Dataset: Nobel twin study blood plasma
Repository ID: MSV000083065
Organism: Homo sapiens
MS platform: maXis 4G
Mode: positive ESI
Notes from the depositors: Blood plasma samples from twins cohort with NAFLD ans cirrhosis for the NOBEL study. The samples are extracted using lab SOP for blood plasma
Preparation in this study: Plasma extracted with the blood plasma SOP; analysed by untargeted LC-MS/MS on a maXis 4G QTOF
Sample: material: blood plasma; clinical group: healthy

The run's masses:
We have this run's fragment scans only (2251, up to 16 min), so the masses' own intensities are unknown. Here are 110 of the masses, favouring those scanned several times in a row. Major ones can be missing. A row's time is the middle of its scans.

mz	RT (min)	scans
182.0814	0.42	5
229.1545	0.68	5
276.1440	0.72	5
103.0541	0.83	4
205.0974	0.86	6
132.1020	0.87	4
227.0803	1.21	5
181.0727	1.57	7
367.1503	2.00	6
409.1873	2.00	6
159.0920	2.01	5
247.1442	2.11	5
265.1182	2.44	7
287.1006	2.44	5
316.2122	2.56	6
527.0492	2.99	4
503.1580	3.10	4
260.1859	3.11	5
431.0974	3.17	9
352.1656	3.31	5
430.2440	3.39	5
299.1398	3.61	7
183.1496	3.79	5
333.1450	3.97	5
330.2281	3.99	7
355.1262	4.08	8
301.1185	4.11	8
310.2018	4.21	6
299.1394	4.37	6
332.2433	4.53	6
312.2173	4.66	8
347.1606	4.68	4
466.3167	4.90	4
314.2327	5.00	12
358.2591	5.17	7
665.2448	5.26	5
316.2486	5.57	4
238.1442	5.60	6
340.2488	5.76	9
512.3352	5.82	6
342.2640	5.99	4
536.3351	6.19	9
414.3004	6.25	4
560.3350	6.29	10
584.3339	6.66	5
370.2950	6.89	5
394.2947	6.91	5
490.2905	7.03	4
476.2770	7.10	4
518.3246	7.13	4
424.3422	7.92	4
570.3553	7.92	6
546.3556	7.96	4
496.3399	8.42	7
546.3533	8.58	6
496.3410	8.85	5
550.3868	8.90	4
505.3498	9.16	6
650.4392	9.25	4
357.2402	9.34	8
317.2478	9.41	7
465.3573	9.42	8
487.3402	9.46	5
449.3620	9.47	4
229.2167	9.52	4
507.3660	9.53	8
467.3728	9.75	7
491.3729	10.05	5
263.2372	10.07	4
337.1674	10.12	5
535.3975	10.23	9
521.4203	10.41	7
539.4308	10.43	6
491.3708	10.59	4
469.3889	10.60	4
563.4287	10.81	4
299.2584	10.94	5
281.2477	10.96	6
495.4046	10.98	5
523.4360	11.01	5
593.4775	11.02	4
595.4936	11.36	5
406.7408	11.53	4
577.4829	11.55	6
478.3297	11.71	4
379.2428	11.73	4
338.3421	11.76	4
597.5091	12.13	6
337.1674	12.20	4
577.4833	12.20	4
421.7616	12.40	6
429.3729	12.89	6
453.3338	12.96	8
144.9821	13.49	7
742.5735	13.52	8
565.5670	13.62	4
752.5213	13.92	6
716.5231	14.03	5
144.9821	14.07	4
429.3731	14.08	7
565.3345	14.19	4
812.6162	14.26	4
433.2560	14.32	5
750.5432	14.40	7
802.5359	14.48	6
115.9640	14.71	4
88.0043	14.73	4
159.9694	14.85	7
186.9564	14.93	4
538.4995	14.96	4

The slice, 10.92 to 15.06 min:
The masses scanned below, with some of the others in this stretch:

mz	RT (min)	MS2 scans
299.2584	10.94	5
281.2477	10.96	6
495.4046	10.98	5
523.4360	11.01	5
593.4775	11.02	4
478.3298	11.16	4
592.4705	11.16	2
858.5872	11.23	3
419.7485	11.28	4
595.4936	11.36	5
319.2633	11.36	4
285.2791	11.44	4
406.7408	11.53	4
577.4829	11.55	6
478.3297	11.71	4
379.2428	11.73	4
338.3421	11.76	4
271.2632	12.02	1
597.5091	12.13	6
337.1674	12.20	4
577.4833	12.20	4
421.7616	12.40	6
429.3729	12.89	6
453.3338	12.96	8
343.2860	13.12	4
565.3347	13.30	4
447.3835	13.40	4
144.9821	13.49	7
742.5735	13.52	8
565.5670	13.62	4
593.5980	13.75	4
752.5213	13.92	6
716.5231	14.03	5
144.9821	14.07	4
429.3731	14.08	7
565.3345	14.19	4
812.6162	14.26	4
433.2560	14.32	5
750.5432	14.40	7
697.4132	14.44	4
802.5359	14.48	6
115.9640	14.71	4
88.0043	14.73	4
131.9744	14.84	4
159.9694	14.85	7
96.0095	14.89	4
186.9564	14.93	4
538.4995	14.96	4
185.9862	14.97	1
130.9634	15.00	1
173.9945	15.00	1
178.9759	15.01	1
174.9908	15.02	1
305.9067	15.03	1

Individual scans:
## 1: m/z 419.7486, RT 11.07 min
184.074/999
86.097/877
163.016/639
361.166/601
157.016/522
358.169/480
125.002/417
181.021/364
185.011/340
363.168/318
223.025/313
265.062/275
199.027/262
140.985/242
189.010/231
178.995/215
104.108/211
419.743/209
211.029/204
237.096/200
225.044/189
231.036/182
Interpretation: Fragments with one fitting formula: 86.097 C5H12N+.

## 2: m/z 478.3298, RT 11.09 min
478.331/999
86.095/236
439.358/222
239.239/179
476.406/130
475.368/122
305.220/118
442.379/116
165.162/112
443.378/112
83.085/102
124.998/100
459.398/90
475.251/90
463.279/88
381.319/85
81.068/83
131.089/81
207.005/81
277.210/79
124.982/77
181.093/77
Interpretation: Tentative composition C24H49NO6P+.

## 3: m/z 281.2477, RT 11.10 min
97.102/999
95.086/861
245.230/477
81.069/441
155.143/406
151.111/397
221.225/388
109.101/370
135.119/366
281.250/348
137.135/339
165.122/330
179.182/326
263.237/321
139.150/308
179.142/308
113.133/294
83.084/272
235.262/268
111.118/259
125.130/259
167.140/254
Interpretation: Composition C18H33O2+; not identified further.

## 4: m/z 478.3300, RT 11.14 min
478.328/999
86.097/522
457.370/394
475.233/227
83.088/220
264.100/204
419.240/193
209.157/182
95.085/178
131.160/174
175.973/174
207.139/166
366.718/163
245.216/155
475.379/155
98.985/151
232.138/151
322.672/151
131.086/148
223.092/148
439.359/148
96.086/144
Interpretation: Tentative composition C24H49NO6P+.

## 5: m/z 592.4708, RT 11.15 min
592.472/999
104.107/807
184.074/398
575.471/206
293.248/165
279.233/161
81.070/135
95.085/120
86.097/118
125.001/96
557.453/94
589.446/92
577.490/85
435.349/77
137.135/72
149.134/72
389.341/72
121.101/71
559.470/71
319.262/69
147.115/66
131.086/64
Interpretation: Probably LPC O-24:1, C32H66NO6P, as [M+H]+. (p = 0.75).
Assigned peaks:
  81.070 = C6H9+
  86.097 = C5H12N+
  95.085 = C7H11+
  104.107 = C5H14NO+
  121.101 = C9H13+
  131.086 = C10H11+
  184.074 = C5H15NO4P+
  279.233 = C18H31O2+
  293.248 = C19H33O2+
  319.262 = C21H35O2+
  592.472 = precursor

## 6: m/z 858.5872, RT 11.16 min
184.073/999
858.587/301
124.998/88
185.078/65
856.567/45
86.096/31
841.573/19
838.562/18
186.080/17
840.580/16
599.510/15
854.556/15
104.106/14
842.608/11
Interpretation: Ion C46H85NO11P+, likely [M+H]+ of C46H84NO11P; structure open. (p = 0.77).
Assigned peaks:
  184.073 = C5H15NO4P+
  858.587 = precursor
Possible structures for C46H84NO11P [M+H]+ (probability):
  CCC=CCC(C=CC1C2CC(OO2)C1CC=CCCCC(=O)OC(COCCCCCCCCCCCCCCCCCC)COP(=O)([O-])OCC[N+](C)(C)C)OO, p=0.05
  CCCCCCCCCCCCCCCCCC(=O)OCC(COP(=O)([O-])OCC[N+](C)(C)C)OC(=O)CCCC=CCC1C(O)CC(=O)C1C=CC(O)CCCCC, p=0.04
  none of these, p=0.91

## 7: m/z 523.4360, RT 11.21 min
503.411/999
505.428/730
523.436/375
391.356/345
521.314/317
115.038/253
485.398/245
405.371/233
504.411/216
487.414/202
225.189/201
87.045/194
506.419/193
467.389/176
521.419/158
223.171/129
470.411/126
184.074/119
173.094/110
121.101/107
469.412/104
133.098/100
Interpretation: Tentative composition C32H59O5+. This scan alone may not settle the call.

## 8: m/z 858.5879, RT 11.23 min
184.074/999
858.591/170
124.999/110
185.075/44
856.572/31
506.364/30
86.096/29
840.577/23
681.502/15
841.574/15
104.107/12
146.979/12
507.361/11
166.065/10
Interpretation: Ion C46H85NO11P+, likely [M+H]+ of C46H84NO11P; structure open. (p = 0.77). Likely class: Glycerophospholipids.
Assigned peaks:
  124.999 = C2H6O4P+
  184.074 = C5H15NO4P+
  858.591 = precursor
Possible structures for C46H84NO11P [M+H]+ (probability):
  CCC=CCC(C=CC1C2CC(OO2)C1CC=CCCCC(=O)OC(COCCCCCCCCCCCCCCCCCC)COP(=O)([O-])OCC[N+](C)(C)C)OO, p=0.05
  CCCCCCCCCCCCCCCCCC(=O)OCC(COP(=O)([O-])OCC[N+](C)(C)C)OC(=O)CCCC=CCC1C(O)CC(=O)C1C=CC(O)CCCCC, p=0.04
  none of these, p=0.91

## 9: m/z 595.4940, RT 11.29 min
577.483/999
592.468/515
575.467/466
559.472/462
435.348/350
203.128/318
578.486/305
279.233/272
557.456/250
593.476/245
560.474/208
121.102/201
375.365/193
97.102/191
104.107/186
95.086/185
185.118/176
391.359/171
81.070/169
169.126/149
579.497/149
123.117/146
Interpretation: Tentative composition C36H67O6+.

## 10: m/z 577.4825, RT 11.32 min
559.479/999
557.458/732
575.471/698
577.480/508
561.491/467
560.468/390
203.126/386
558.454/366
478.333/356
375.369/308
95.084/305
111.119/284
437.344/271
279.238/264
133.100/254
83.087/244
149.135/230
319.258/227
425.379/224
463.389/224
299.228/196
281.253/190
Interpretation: Tentative composition C36H65O5+. This scan alone may not settle the call. Much of the strong signal is not assigned to this ion.

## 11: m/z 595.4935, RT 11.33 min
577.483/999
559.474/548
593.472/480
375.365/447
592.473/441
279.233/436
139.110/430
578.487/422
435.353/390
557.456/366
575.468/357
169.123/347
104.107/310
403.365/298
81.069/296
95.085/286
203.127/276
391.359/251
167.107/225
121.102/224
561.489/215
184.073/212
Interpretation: Tentative composition C36H67O6+.

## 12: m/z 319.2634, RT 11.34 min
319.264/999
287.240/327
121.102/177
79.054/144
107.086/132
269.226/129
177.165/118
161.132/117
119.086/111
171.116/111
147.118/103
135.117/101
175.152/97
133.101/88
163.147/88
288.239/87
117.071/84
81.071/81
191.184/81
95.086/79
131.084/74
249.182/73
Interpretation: Composition C21H35O2+; not identified further.

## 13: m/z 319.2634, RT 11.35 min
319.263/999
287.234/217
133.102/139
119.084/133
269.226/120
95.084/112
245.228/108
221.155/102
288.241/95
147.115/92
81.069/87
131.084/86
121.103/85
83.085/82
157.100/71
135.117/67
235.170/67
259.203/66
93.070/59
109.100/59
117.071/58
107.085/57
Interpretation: Composition C21H35O2+; not identified further. This scan alone may not settle the call.

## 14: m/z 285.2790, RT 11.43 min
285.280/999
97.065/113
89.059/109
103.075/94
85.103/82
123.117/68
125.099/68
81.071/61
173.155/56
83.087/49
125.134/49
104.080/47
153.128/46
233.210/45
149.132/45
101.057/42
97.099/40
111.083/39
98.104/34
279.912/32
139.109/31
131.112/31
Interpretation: Composition C18H37O2+; not identified further.

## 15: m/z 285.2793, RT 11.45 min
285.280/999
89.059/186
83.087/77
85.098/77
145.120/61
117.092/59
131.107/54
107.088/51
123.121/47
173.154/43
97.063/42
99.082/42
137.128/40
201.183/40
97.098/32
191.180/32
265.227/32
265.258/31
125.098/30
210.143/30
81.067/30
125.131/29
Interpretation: Composition C18H37O2+; not identified further.

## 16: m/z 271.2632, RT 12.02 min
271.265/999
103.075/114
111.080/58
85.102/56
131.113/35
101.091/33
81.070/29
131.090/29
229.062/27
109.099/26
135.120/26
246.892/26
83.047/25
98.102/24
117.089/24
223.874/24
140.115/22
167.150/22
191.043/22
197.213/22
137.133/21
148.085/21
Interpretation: Fragments with one fitting formula: 103.075 C5H11O2+.

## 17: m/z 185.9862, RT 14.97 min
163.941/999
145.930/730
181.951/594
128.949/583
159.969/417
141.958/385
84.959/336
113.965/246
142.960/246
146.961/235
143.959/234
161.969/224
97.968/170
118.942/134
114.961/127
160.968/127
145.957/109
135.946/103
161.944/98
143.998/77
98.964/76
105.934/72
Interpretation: Reads as inorganic or metal-containing ion. (p = 0.80)

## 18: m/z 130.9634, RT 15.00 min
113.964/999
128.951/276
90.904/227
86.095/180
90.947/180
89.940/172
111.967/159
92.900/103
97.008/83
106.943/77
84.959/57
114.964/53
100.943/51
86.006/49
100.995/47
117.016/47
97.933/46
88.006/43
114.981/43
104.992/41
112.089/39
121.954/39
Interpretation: Reads as inorganic or metal-containing ion. (p = 0.65)

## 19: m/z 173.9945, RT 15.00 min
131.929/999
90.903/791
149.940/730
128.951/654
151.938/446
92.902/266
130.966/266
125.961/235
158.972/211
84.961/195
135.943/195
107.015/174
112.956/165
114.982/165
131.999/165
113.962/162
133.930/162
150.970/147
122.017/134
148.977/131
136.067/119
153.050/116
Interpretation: Reads as inorganic or metal-containing ion. (p = 0.65)

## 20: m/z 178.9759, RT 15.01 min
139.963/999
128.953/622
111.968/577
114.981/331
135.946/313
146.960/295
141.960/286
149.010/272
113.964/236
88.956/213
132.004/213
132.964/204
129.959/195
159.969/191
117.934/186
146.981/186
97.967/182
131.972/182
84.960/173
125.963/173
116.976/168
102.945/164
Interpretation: Reads as inorganic or metal-containing ion. (p = 0.65)

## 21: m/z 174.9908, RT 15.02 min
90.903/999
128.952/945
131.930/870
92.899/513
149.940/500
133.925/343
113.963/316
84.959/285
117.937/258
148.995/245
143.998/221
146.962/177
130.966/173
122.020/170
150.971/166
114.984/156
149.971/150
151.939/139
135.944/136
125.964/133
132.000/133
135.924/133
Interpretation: Reads as inorganic or metal-containing ion. (p = 0.65)

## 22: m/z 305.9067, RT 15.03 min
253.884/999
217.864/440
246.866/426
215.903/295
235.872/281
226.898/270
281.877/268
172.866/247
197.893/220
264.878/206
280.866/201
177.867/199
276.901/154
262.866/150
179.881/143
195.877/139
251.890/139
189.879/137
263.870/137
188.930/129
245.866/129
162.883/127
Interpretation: Reads as inorganic or metal-containing ion. (p = 0.65)

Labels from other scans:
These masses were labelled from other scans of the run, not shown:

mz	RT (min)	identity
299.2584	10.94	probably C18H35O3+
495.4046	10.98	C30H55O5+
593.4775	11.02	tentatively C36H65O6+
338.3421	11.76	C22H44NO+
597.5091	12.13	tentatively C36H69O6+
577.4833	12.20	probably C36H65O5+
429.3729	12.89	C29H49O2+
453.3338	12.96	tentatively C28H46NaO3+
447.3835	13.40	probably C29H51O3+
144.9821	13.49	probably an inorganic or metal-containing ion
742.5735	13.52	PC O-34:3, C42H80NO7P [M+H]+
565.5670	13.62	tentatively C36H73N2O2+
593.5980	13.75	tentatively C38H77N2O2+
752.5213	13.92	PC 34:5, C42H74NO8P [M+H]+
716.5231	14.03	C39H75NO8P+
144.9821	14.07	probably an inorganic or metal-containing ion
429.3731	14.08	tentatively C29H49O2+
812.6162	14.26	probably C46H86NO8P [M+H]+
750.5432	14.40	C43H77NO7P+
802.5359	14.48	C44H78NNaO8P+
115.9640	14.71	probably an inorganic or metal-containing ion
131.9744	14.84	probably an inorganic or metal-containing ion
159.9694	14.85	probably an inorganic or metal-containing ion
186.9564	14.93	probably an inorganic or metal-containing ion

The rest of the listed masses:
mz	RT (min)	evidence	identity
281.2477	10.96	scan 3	probably C18H33O2+
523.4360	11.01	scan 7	tentatively C32H59O5+
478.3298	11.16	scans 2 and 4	tentatively C24H49NO6P+
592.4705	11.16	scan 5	likely LPC O-24:1, C32H66NO6P [M+H]+
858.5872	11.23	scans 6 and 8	probably C46H84NO11P [M+H]+
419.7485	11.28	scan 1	unknown
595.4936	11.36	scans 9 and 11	tentatively C36H67O6+
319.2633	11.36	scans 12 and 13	probably C21H35O2+
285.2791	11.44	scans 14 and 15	probably C18H37O2+
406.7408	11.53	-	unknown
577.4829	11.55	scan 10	tentatively C36H65O5+ (the spectrum may be mixed)
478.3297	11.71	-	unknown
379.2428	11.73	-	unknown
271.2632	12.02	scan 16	unknown
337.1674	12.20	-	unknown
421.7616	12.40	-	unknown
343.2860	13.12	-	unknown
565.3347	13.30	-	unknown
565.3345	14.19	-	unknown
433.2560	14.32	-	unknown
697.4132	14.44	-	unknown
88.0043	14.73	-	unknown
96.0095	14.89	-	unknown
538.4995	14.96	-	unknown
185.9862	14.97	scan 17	probably an inorganic or metal-containing ion
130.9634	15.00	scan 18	probably an inorganic or metal-containing ion
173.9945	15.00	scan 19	probably an inorganic or metal-containing ion
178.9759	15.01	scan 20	probably an inorganic or metal-containing ion
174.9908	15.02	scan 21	probably an inorganic or metal-containing ion
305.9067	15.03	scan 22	probably an inorganic or metal-containing ion